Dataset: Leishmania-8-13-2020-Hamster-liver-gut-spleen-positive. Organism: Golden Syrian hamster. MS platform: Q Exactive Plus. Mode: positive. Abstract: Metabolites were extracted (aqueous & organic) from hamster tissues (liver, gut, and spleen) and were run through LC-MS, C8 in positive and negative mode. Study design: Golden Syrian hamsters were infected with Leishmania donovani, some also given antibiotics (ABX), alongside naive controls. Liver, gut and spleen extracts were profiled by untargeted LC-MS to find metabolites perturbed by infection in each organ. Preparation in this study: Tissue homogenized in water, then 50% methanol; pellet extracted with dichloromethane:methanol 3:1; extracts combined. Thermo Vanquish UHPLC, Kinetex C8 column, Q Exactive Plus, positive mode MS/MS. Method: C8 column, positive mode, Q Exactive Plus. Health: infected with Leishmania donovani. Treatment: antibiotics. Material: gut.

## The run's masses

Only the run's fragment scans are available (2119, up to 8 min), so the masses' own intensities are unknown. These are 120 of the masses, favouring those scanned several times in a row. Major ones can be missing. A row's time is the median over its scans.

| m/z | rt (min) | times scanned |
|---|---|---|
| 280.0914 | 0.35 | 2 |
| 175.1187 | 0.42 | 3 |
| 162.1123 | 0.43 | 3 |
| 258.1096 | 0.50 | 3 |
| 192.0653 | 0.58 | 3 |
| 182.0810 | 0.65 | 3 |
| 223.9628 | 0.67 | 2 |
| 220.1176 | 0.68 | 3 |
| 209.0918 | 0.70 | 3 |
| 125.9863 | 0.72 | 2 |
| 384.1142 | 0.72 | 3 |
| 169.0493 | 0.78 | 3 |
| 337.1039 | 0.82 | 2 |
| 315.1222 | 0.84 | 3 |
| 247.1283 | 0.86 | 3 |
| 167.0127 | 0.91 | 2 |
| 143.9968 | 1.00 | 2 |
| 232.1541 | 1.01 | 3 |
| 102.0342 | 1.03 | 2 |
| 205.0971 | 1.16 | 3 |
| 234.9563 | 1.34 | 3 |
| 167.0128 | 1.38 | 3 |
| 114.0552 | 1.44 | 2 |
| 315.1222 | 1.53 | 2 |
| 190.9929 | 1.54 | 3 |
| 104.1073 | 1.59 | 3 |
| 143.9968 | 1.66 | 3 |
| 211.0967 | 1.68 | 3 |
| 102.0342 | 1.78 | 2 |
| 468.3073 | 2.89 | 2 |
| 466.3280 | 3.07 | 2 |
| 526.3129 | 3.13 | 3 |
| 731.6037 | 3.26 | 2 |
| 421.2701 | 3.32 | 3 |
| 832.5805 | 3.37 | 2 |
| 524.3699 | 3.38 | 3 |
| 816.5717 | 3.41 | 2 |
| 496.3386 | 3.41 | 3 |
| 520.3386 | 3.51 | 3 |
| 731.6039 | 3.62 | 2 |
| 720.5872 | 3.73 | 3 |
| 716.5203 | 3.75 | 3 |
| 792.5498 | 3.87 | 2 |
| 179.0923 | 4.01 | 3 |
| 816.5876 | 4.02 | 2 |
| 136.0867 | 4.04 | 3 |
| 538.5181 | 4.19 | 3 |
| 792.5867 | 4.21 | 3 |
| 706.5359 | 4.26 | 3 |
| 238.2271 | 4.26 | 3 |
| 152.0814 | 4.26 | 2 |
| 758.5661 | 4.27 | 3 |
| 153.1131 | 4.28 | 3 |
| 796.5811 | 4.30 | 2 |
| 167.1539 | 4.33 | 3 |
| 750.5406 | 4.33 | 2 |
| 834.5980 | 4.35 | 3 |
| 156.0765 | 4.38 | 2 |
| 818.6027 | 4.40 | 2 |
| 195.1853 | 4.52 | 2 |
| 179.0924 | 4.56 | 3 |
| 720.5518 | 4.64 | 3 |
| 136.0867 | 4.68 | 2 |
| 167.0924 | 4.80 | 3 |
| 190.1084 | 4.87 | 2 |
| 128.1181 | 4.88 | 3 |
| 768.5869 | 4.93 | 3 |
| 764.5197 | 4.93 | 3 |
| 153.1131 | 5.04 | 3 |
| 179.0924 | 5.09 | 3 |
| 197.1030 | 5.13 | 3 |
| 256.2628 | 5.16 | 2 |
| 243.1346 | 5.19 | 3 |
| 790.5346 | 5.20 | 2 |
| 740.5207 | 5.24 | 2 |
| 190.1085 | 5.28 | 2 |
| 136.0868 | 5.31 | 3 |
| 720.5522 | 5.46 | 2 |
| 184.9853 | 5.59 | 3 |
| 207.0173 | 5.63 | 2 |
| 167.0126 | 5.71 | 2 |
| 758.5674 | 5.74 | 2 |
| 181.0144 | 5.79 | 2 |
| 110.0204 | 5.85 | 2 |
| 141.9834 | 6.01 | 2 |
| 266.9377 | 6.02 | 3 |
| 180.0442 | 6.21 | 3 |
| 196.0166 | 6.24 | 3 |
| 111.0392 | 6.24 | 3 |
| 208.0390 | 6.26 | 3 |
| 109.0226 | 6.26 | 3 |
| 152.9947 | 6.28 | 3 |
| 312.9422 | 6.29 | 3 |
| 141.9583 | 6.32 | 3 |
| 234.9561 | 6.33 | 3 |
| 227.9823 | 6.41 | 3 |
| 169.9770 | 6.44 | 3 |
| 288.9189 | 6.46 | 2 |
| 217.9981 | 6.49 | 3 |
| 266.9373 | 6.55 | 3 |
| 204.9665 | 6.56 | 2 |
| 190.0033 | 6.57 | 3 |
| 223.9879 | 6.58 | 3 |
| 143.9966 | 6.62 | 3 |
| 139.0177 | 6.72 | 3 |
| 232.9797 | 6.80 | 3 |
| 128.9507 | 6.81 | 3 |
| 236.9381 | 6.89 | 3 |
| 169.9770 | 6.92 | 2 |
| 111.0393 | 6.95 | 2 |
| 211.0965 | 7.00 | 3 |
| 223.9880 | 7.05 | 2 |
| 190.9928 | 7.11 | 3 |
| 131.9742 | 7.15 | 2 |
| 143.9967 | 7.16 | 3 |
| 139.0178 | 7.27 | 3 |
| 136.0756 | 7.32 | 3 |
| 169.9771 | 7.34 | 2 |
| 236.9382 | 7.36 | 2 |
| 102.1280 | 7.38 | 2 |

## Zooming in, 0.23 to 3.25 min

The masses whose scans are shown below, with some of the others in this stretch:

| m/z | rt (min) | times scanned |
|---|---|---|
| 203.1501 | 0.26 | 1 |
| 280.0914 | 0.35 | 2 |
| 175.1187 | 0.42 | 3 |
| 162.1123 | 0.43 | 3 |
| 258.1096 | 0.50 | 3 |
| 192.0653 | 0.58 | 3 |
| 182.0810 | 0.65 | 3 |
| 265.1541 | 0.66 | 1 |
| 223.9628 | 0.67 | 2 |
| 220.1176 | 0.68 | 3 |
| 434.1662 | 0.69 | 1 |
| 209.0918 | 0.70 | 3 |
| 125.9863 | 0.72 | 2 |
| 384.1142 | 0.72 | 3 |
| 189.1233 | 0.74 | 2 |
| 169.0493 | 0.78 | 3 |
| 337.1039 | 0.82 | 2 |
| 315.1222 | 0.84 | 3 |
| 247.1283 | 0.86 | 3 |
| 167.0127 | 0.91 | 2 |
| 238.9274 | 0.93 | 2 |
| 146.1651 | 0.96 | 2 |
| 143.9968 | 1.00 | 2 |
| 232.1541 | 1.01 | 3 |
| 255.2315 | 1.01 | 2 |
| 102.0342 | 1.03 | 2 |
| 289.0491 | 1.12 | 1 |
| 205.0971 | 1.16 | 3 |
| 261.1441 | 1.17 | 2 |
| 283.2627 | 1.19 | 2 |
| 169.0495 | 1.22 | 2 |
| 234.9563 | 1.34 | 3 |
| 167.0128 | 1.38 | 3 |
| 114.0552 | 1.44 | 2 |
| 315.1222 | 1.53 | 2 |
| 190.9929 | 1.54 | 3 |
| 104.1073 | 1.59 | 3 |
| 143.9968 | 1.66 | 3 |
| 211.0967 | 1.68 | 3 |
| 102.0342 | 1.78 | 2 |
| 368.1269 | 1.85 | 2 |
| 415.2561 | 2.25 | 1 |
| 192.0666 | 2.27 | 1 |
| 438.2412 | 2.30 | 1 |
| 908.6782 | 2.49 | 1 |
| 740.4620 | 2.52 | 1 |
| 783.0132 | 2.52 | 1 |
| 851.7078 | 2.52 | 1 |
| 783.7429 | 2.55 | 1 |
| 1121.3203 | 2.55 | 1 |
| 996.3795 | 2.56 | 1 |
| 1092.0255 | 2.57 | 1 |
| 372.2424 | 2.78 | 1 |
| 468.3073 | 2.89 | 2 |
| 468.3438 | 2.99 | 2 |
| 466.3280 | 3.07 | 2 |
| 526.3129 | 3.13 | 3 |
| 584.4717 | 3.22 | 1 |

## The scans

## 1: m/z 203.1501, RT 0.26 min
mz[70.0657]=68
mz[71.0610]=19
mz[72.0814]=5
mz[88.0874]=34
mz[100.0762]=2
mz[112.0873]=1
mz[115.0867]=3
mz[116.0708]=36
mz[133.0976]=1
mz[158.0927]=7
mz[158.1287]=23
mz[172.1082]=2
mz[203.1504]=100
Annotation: [M+H]+ of C8H18N4O2; best candidate, uncertain: Symmetric dimethylarginine, CN=C(NC)NCCCC(N)C(=O)O. Estimated probability 0.53. Class: Carboxylic acids and derivatives.
Annotated peaks:
  70.0657 C4H8N+ (C4H11N3O2 lost)
  71.0610 C3H7N2+ (C5H12N2O2 lost)
  72.0814 C4H10N+ (C4H9N3O2 lost)
  88.0874 C3H10N3+ (C5H9NO2 lost)
  116.0708 C5H10NO2+ (C3H9N3 lost)
  158.0927 C6H12N3O2+ (C2H7N lost)
  158.1287 C7H16N3O+ (CH3NO lost)
  203.1504 precursor
Possible structures for C8H18N4O2 [M+H]+ (probability):
  Symmetric dimethylarginine, CN=C(NC)NCCCC(N)C(=O)O, p=0.53
  N,N-dimethylarginine, [H]N=C(NCCCC(N)C(=O)O)N(C)C, p=0.12
  none of these, p=0.35

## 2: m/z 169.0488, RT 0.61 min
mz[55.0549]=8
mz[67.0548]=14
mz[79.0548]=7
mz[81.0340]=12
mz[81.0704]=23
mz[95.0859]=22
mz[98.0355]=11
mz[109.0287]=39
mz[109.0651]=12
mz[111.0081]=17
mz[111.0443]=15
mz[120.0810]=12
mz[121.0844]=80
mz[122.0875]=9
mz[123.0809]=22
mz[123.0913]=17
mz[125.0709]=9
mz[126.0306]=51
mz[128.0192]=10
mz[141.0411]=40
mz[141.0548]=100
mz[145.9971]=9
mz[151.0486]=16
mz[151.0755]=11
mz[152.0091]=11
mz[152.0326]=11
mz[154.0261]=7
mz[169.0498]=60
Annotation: Neutral losses: CO to 141.0548, C2H4O2 to 109.0287. Small ions: 111.0081 C5H3O3+, 81.0704 C6H9+, 81.0340 C5H5O+, 79.0548 C6H7+, 67.0548 C5H7+, 55.0549 C4H7+. Formula: undetermined. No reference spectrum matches.

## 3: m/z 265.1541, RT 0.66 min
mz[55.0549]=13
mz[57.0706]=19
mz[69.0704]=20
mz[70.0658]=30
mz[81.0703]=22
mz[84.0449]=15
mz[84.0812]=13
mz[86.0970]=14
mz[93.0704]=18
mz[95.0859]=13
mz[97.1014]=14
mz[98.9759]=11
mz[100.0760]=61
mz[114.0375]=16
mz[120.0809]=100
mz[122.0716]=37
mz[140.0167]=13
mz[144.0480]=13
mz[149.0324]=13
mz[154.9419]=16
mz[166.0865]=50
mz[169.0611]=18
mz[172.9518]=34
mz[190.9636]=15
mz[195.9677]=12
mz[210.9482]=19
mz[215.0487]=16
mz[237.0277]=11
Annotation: Best ion formula, uncertain: C14H21N2O3+. Estimated probability 0.60. Class: Carboxylic acids and derivatives.
Annotated peaks:
  55.0549 C4H7+
  57.0706 C4H9+
  69.0704 C5H9+ (C9H12N2O3 lost)
  70.0658 C4H8N+ (C10H13NO3 lost)
  81.0703 C6H9+ (C8H12N2O3 lost)
  84.0449 C4H6NO+ (C10H15NO2 lost)
  84.0812 C5H10N+ (C9H11NO3 lost)
  86.0970 C5H12N+ (C9H9NO3 lost)
  93.0704 C7H9+ (C7H12N2O3 lost)
  95.0859 C7H11+ (C7H10N2O3 lost)
  97.1014 C7H13+ (C7H8N2O3 lost)
  100.0760 C5H10NO+ (C9H11NO2 lost)
  120.0809 C8H10N+ (C6H11NO3 lost)
  166.0865 C9H12NO2+ (C5H9NO lost)
  169.0611 C7H9N2O3+ (C7H12 lost)

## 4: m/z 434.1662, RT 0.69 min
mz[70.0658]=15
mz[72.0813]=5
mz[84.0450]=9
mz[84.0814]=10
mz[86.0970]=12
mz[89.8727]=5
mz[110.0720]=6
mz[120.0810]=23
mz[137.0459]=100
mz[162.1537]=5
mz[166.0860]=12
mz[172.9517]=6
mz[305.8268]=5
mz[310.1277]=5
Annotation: Small ions: 120.0810 C8H10N+, 86.0970 C5H12N+, 84.0814 C5H10N+, 84.0450 C4H6NO+, 72.0813 C4H10N+, 70.0658 C4H8N+. Possible markers: 120.0810 (phenylalanine immonium). Formula: undetermined. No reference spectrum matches.

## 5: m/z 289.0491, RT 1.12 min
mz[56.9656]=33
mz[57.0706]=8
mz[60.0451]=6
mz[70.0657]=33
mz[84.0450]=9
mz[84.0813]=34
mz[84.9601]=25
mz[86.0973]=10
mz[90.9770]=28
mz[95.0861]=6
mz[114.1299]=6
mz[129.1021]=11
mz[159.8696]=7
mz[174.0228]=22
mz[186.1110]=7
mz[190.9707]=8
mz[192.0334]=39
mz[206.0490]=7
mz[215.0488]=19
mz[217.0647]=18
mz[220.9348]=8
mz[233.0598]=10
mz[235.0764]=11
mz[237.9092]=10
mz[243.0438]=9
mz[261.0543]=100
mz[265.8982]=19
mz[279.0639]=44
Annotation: Small ions: 95.0861 C7H11+, 86.0973 C5H12N+, 84.0813 C5H10N+, 84.0450 C4H6NO+, 70.0657 C4H8N+, 60.0451 C2H6NO+, 57.0706 C4H9+. Possible markers: 84.0813 (lysine or pipecolate immonium), 70.0657 (proline immonium). Formula: undetermined. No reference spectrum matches.

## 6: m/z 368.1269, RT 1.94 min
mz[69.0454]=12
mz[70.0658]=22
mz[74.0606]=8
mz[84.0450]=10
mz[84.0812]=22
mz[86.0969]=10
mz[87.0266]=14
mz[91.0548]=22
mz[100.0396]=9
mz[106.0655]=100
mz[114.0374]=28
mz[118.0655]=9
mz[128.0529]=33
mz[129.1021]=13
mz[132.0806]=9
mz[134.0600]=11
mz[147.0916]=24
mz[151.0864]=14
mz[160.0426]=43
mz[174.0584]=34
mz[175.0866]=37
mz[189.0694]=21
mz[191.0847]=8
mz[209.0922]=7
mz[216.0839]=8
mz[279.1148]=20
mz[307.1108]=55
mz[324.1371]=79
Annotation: [M+H]+ of C16H21N3O5S; a weak lead is CC1(C)SC(C(NC(=O)C(N)c2ccccc2)C(=O)O)NC1C(=O)O or something close to it. Estimated probability 0.58. Class: Carboxylic acids and derivatives.
Annotated peaks:
  69.0454 C3H5N2+
  70.0658 C4H8N+
  74.0606 C3H8NO+
  84.0450 C4H6NO+
  84.0812 C5H10N+
  86.0969 C5H12N+
  87.0266 C4H7S+
  91.0548 C7H7+
  100.0396 C4H6NO2+
  106.0655 C7H8N+
  114.0374 C5H8NS+
  118.0655 C8H8N+
  128.0529 C6H10NS+
  129.1021 C6H13N2O+
  132.0806 C9H10N+
  134.0600 C8H8NO+
  147.0916 C9H11N2+
  151.0864 C8H11N2O+
  160.0426 C6H10NO2S+
  174.0584 C7H12NO2S+ (C9H10N2O3 lost)
  175.0866 C10H11N2O+ (C6H11NO4S lost)
  191.0847 C7H15N2O2S+ (C9H7NO3 lost)
  209.0922 C10H13N2O3+ (C6H9NO2S lost)
  216.0839 C13H14NS+ (C3H8N2O5 lost)
  307.1108 C15H19N2O3S+ (CH3NO2 lost)
  324.1371 C15H22N3O3S+ (CO2 lost)

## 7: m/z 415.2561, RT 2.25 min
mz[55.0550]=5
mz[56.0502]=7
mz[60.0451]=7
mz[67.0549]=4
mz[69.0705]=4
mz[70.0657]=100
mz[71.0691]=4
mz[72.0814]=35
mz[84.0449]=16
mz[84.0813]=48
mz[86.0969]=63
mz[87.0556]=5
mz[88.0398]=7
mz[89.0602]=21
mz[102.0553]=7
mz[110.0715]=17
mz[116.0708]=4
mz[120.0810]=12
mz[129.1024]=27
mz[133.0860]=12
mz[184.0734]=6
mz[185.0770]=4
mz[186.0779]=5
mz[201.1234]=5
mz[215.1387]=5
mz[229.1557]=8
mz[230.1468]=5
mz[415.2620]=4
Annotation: Small ions: 120.0810 C8H10N+, 102.0553 C4H8NO2+, 89.0602 C4H9O2+, 88.0398 C3H6NO2+, 86.0969 C5H12N+, 84.0813 C5H10N+, 84.0449 C4H6NO+, 72.0814 C4H10N+, 70.0657 C4H8N+, 60.0451 C2H6NO+, 56.0502 C3H6N+. Possible markers: 89.0602 (polyethylene glycol unit), 84.0813 (lysine or pipecolate immonium), 84.0449 (glutamate or glutamine fragment). Formula: undetermined. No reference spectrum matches.

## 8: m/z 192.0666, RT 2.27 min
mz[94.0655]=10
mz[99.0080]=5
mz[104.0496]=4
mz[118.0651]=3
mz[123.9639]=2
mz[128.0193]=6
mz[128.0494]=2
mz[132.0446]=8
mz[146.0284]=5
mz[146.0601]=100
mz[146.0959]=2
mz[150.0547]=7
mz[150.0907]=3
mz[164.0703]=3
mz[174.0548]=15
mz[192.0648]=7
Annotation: C10H10NO3+; most likely C10H9NO3 as [M+H]+. No structure assigned. Estimated probability 0.86.
Annotated peaks:
  94.0655 C6H8N+ (C4H2O3 lost)
  99.0080 C4H3O3+ (C6H7N lost)
  104.0496 C7H6N+ (C3H4O3 lost)
  132.0446 C8H6NO+ (C2H4O2 lost)
  146.0601 C9H8NO+ (CH2O2 lost)
  150.0547 C8H8NO2+ (C2H2O lost)
  174.0548 C10H8NO2+ (H2O lost)
  192.0648 precursor

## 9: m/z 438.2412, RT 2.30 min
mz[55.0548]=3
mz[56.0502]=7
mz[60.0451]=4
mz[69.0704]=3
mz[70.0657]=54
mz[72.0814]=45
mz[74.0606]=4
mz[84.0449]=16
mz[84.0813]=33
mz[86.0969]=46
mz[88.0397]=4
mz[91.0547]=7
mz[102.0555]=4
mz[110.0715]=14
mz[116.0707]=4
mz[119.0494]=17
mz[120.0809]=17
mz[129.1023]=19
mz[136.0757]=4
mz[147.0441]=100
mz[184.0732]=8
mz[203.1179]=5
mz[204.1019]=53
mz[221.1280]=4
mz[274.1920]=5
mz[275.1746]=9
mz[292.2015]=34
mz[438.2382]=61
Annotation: [M+H]+ of C25H31N3O4; best candidate, uncertain: Dicoumaroyl Spermidine, O=C(C=Cc1ccc(O)cc1)NCCCCNCCCNC(=O)C=Cc1ccc(O)cc1. Estimated probability 0.65.
Annotated peaks:
  56.0502 C3H6N+
  60.0451 C2H6NO+
  70.0657 C4H8N+
  72.0814 C4H10N+
  84.0449 C4H6NO+
  84.0813 C5H10N+
  86.0969 C5H12N+
  91.0547 C7H7+
  102.0555 C4H8NO2+
  110.0715 C5H8N3+
  119.0494 C8H7O+
  120.0809 C8H10N+
  129.1023 C6H13N2O+
  147.0441 C9H7O2+
  203.1179 C12H15N2O+
  204.1019 C12H14NO2+
  221.1280 C12H17N2O2+
  274.1920 C16H24N3O+ (C9H8O3 lost)
  275.1746 C16H23N2O2+ (C9H9NO2 lost)
  292.2015 C16H26N3O2+ (C9H6O2 lost)
  438.2382 precursor
Possible structures for C25H31N3O4 [M+H]+ (probability):
  Dicoumaroyl Spermidine, O=C(C=Cc1ccc(O)cc1)NCCCCNCCCNC(=O)C=Cc1ccc(O)cc1, p=0.65
  O=C1CC(c2ccc(O)cc2)NCCCN(C(=O)C=Cc2ccc(O)cc2)CCCCN1, p=0.05
  NCCCNCCCCN(C(=O)C=Cc1ccc(O)cc1)C(=O)C=Cc1ccc(O)cc1, p=0.03
  none of these, p=0.27

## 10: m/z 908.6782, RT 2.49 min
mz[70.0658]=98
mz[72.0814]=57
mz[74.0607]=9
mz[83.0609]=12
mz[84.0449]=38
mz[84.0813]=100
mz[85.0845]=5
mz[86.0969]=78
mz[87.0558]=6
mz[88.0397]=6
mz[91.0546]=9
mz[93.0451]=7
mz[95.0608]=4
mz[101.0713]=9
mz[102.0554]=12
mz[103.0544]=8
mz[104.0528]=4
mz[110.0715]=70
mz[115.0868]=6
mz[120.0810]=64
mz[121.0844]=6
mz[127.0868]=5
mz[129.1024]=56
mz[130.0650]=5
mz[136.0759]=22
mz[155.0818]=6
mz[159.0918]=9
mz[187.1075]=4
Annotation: Small ions: 159.0918 C10H11N2+, 130.0650 C9H8N+, 120.0810 C8H10N+, 115.0868 C5H11N2O+, 103.0544 C8H7+, 102.0554 C4H8NO2+, 101.0713 C4H9N2O+, 93.0451 C5H5N2+, 91.0546 C7H7+, 88.0397 C3H6NO2+, 87.0558 C3H7N2O+, 86.0969 C5H12N+, 84.0813 C5H10N+, 84.0449 C4H6NO+, 83.0609 C4H7N2+, 74.0607 C3H8NO+, 72.0814 C4H10N+, 70.0658 C4H8N+. Possible markers: 120.0810 (phenylalanine immonium), 86.0969 (leucine or isoleucine immonium), 84.0813 (lysine or pipecolate immonium). Formula: undetermined. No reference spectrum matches.

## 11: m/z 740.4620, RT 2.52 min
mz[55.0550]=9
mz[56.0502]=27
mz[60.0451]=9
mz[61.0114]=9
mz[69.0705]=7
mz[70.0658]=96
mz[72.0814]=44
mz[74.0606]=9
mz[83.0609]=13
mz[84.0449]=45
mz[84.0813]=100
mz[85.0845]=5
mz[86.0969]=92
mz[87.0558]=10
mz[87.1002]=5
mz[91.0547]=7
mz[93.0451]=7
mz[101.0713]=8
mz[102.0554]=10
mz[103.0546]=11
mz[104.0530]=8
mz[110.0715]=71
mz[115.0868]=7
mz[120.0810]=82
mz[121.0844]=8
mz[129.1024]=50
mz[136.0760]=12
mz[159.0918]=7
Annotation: Small ions: 159.0918 C10H11N2+, 120.0810 C8H10N+, 115.0868 C5H11N2O+, 103.0546 C8H7+, 102.0554 C4H8NO2+, 101.0713 C4H9N2O+, 93.0451 C5H5N2+, 91.0547 C7H7+, 87.0558 C3H7N2O+, 86.0969 C5H12N+, 84.0813 C5H10N+, 84.0449 C4H6NO+, 83.0609 C4H7N2+, 74.0606 C3H8NO+, 72.0814 C4H10N+, 70.0658 C4H8N+, 69.0705 C5H9+, 60.0451 C2H6NO+, 56.0502 C3H6N+, 55.0550 C4H7+. Possible markers: 120.0810 (phenylalanine immonium), 86.0969 (leucine or isoleucine immonium), 84.0813 (lysine or pipecolate immonium). Formula: undetermined. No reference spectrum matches.

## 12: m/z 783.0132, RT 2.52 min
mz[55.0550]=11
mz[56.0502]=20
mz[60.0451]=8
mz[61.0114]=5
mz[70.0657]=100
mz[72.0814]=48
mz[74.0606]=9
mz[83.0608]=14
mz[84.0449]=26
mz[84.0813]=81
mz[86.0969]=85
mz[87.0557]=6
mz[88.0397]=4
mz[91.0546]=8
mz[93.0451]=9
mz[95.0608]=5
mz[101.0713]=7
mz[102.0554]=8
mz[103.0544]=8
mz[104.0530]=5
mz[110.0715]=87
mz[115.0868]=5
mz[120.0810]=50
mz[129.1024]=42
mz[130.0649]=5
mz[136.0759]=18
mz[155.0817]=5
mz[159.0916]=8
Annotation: Small ions: 159.0916 C10H11N2+, 130.0649 C9H8N+, 120.0810 C8H10N+, 115.0868 C5H11N2O+, 103.0544 C8H7+, 102.0554 C4H8NO2+, 101.0713 C4H9N2O+, 95.0608 C5H7N2+, 93.0451 C5H5N2+, 91.0546 C7H7+, 87.0557 C3H7N2O+, 86.0969 C5H12N+, 84.0813 C5H10N+, 84.0449 C4H6NO+, 83.0608 C4H7N2+, 74.0606 C3H8NO+, 72.0814 C4H10N+, 70.0657 C4H8N+, 60.0451 C2H6NO+, 56.0502 C3H6N+, 55.0550 C4H7+. Possible markers: 120.0810 (phenylalanine immonium), 86.0969 (leucine or isoleucine immonium), 84.0813 (lysine or pipecolate immonium). Formula: undetermined. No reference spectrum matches.

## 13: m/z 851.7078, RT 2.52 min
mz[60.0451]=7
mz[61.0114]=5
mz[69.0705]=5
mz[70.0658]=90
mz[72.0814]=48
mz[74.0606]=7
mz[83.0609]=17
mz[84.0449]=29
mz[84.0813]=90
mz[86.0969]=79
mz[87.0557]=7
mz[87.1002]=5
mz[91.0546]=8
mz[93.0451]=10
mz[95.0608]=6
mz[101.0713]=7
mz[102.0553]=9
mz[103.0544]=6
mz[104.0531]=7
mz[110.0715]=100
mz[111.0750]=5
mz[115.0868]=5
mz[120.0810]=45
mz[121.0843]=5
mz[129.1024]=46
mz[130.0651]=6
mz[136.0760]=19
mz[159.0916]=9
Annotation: Small ions: 159.0916 C10H11N2+, 130.0651 C9H8N+, 120.0810 C8H10N+, 103.0544 C8H7+, 102.0553 C4H8NO2+, 101.0713 C4H9N2O+, 95.0608 C5H7N2+, 93.0451 C5H5N2+, 91.0546 C7H7+, 87.0557 C3H7N2O+, 86.0969 C5H12N+, 84.0813 C5H10N+, 84.0449 C4H6NO+, 83.0609 C4H7N2+, 74.0606 C3H8NO+, 72.0814 C4H10N+, 70.0658 C4H8N+, 69.0705 C5H9+, 60.0451 C2H6NO+. Possible markers: 120.0810 (phenylalanine immonium), 86.0969 (leucine or isoleucine immonium), 84.0813 (lysine or pipecolate immonium). Formula: undetermined. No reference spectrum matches.

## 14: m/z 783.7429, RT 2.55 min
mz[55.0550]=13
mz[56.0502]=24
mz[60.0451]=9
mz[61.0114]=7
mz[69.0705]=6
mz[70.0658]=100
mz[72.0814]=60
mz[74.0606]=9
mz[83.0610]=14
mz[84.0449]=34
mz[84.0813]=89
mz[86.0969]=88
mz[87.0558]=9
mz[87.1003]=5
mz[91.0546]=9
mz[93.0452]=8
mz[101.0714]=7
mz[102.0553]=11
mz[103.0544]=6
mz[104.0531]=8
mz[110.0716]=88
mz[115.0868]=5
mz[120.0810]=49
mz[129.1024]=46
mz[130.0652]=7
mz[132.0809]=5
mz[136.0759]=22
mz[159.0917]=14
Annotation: Small ions: 159.0917 C10H11N2+, 132.0809 C9H10N+, 130.0652 C9H8N+, 120.0810 C8H10N+, 115.0868 C5H11N2O+, 103.0544 C8H7+, 102.0553 C4H8NO2+, 101.0714 C4H9N2O+, 93.0452 C5H5N2+, 91.0546 C7H7+, 87.0558 C3H7N2O+, 86.0969 C5H12N+, 84.0813 C5H10N+, 84.0449 C4H6NO+, 83.0610 C4H7N2+, 74.0606 C3H8NO+, 72.0814 C4H10N+, 70.0658 C4H8N+, 69.0705 C5H9+, 60.0451 C2H6NO+, 56.0502 C3H6N+, 55.0550 C4H7+. Possible markers: 120.0810 (phenylalanine immonium), 86.0969 (leucine or isoleucine immonium), 84.0813 (lysine or pipecolate immonium). Formula: undetermined. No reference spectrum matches.

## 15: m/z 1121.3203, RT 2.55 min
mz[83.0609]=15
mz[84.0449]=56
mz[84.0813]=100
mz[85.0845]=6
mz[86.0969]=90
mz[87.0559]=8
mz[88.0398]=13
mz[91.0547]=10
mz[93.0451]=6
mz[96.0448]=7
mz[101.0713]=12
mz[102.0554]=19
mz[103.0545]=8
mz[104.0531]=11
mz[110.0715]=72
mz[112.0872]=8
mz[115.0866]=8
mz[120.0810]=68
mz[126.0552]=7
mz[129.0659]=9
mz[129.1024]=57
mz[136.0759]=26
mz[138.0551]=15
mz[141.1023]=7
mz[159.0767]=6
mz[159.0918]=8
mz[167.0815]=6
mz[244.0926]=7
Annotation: Small ions: 159.0918 C10H11N2+, 159.0767 C6H11N2O3+, 129.0659 C5H9N2O2+, 120.0810 C8H10N+, 115.0866 C5H11N2O+, 103.0545 C8H7+, 102.0554 C4H8NO2+, 101.0713 C4H9N2O+, 96.0448 C5H6NO+, 93.0451 C5H5N2+, 91.0547 C7H7+, 88.0398 C3H6NO2+, 87.0559 C3H7N2O+, 86.0969 C5H12N+, 84.0813 C5H10N+, 84.0449 C4H6NO+, 83.0609 C4H7N2+. Possible markers: 120.0810 (phenylalanine immonium), 86.0969 (leucine or isoleucine immonium), 84.0813 (lysine or pipecolate immonium). Formula: undetermined. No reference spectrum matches.

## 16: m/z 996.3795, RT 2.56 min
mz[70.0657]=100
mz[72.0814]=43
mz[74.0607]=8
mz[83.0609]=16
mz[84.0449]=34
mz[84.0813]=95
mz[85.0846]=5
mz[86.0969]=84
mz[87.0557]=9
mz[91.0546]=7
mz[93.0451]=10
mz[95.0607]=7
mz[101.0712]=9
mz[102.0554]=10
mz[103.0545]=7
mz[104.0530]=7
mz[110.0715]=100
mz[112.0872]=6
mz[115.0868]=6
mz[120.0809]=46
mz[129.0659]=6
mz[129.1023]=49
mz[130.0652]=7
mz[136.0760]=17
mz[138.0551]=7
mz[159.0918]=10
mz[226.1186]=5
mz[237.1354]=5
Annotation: Small ions: 159.0918 C10H11N2+, 130.0652 C9H8N+, 129.0659 C5H9N2O2+, 120.0809 C8H10N+, 115.0868 C5H11N2O+, 110.0715 C5H8N3+, 103.0545 C8H7+, 102.0554 C4H8NO2+, 101.0712 C4H9N2O+, 95.0607 C5H7N2+, 93.0451 C5H5N2+, 91.0546 C7H7+, 87.0557 C3H7N2O+, 86.0969 C5H12N+, 84.0813 C5H10N+, 84.0449 C4H6NO+, 83.0609 C4H7N2+, 74.0607 C3H8NO+, 72.0814 C4H10N+, 70.0657 C4H8N+. Possible markers: 120.0809 (phenylalanine immonium), 110.0715 (histidine immonium), 86.0969 (leucine or isoleucine immonium). Formula: undetermined. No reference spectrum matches.

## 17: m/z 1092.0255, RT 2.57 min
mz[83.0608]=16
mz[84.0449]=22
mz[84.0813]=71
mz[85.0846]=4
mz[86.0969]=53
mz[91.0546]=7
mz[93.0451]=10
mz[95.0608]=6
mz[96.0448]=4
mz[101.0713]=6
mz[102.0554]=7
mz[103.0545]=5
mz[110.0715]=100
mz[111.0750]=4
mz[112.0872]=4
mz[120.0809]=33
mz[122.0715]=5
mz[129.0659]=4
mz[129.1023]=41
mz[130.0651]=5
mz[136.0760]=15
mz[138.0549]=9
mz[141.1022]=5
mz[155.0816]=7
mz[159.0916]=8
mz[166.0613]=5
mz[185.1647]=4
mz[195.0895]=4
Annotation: Small ions: 159.0916 C10H11N2+, 120.0809 C8H10N+, 110.0715 C5H8N3+, 102.0554 C4H8NO2+, 101.0713 C4H9N2O+, 95.0608 C5H7N2+, 93.0451 C5H5N2+, 91.0546 C7H7+, 86.0969 C5H12N+, 84.0813 C5H10N+, 84.0449 C4H6NO+, 83.0608 C4H7N2+. Possible markers: 120.0809 (phenylalanine immonium), 110.0715 (histidine immonium), 86.0969 (leucine or isoleucine immonium). Formula: undetermined. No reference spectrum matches.

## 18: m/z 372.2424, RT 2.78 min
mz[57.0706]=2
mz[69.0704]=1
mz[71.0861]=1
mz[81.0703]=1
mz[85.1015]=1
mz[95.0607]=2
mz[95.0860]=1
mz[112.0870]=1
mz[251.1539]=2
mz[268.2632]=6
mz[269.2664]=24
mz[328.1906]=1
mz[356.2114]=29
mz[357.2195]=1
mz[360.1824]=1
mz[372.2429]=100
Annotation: Likely Gentian violet cation, CN(C)c1ccc(C(=C2C=CC(=[N+](C)C)C=C2)c2ccc(N(C)C)cc2)cc1 (C25H30N3, [M]+).

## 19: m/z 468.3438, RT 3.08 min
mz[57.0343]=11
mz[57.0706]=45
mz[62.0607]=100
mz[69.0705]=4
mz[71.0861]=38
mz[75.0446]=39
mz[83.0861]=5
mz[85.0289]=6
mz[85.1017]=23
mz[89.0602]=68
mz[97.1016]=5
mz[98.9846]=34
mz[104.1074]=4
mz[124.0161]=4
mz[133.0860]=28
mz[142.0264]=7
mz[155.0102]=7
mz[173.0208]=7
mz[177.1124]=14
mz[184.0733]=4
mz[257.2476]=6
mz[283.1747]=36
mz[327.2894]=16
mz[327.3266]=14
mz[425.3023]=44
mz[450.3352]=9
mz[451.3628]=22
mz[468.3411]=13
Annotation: Tentatively the lipid LPE O-18:0 (C23H50NO6P, [M+H]+). Estimated probability 0.56.
Annotated peaks:
  57.0343 C3H5O+
  57.0706 C4H9+
  62.0607 C2H8NO+
  69.0705 C5H9+
  71.0861 C5H11+
  75.0446 C3H7O2+
  83.0861 C6H11+
  85.0289 C4H5O2+
  85.1017 C6H13+
  97.1016 C7H13+
  98.9846 H4O4P+
  124.0161 C2H7NO3P+
  142.0264 C2H9NO4P+
  155.0102 C3H8O5P+
  173.0208 C3H10O6P+
  184.0733 C5H15NO4P+
  257.2476 C16H33O2+
  327.2894 C20H39O3+
  327.3266 C21H43O2+ (C2H8NO4P lost)
  425.3023 C21H46O6P+ (C2H5N lost)
  450.3352 C23H49NO5P+ (H2O lost)
  468.3411 precursor

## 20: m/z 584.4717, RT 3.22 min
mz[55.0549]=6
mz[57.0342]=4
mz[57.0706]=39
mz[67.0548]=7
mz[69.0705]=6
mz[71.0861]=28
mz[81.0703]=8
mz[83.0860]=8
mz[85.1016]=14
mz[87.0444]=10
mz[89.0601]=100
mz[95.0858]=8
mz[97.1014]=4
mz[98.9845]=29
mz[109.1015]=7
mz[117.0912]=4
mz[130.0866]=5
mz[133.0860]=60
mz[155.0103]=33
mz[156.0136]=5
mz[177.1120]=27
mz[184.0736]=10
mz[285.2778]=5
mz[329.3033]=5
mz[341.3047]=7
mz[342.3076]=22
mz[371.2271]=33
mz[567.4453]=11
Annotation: Best ion formula, uncertain: C30H66NO9+. Estimated probability 0.89. Class: Organooxygen compounds. A better scan would help confirm this.
Annotated peaks:
  55.0549 C4H7+
  57.0342 C3H5O+
  57.0706 C4H9+
  67.0548 C5H7+
  69.0705 C5H9+
  71.0861 C5H11+
  81.0703 C6H9+
  83.0860 C6H11+
  85.1016 C6H13+
  87.0444 C4H7O2+
  89.0601 C4H9O2+
  95.0858 C7H11+
  97.1014 C7H13+
  109.1015 C8H13+
  117.0912 C6H13O2+
  133.0860 C6H13O3+
  177.1120 C8H17O4+
  371.2271 C16H35O9+
  567.4453 C30H63O9+ (NH3 lost)

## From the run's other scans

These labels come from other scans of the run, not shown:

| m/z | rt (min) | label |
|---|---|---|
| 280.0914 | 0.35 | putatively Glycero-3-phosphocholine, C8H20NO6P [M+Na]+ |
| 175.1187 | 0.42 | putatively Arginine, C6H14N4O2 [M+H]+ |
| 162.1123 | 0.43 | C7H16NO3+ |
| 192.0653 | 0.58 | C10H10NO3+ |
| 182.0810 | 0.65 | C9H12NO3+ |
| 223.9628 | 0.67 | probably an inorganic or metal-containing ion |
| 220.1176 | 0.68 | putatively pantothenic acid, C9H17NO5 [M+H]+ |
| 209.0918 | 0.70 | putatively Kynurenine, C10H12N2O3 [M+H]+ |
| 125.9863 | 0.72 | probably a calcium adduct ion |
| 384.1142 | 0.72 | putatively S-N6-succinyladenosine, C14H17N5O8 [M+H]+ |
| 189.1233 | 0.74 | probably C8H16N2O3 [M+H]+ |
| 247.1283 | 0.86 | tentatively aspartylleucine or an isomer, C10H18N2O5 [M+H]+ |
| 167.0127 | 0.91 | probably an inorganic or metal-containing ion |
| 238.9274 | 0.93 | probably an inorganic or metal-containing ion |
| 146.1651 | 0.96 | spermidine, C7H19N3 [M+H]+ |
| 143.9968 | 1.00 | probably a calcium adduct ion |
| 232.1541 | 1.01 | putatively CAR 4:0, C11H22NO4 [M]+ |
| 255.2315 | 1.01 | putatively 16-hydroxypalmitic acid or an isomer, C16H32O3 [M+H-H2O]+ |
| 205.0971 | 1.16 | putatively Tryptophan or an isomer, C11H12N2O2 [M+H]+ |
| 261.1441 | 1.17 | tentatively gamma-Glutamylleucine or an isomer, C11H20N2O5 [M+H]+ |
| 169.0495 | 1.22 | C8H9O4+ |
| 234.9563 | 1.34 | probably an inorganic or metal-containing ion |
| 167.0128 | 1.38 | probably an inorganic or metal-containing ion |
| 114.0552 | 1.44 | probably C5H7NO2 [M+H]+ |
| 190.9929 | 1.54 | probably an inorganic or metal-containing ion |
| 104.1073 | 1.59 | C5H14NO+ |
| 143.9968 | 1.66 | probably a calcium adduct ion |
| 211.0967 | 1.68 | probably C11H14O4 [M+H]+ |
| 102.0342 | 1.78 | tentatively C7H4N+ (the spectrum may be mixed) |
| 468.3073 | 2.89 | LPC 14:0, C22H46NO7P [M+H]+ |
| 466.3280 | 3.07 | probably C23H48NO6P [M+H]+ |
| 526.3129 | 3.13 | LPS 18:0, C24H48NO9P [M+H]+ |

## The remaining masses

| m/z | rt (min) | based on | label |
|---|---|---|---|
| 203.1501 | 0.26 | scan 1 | tentatively Symmetric dimethylarginine, C8H18N4O2 [M+H]+ |
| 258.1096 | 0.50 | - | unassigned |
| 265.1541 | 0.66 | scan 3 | tentatively C14H21N2O3+ |
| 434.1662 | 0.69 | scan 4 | unassigned |
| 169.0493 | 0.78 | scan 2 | unassigned |
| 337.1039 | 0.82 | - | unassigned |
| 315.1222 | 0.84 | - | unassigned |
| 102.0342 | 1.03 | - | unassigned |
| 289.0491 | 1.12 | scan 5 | unassigned |
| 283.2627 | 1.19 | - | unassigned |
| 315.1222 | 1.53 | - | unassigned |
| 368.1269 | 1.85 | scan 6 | tentatively CC1(C)SC(C(NC(=O)C(N)c2ccccc2)C(=O)O)NC1C(=O)O or an isomer, C16H21N3O5S [M+H]+ |
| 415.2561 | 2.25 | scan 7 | unassigned |
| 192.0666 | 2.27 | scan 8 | probably C10H9NO3 [M+H]+ |
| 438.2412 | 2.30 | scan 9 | tentatively Dicoumaroyl Spermidine, C25H31N3O4 [M+H]+ |
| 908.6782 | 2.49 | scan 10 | unassigned |
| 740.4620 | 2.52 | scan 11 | unassigned |
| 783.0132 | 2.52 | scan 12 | unassigned |
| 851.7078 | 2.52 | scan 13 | unassigned |
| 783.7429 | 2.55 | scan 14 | unassigned |
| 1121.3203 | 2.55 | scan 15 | unassigned |
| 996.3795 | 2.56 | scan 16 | unassigned |
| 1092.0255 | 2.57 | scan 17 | unassigned |
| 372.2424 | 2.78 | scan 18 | likely Gentian violet cation, C25H30N3 [M]+, usually a lab contaminant |
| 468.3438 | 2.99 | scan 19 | tentatively LPE O-18:0, C23H50NO6P [M+H]+ |
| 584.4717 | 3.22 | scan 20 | tentatively C30H66NO9+ |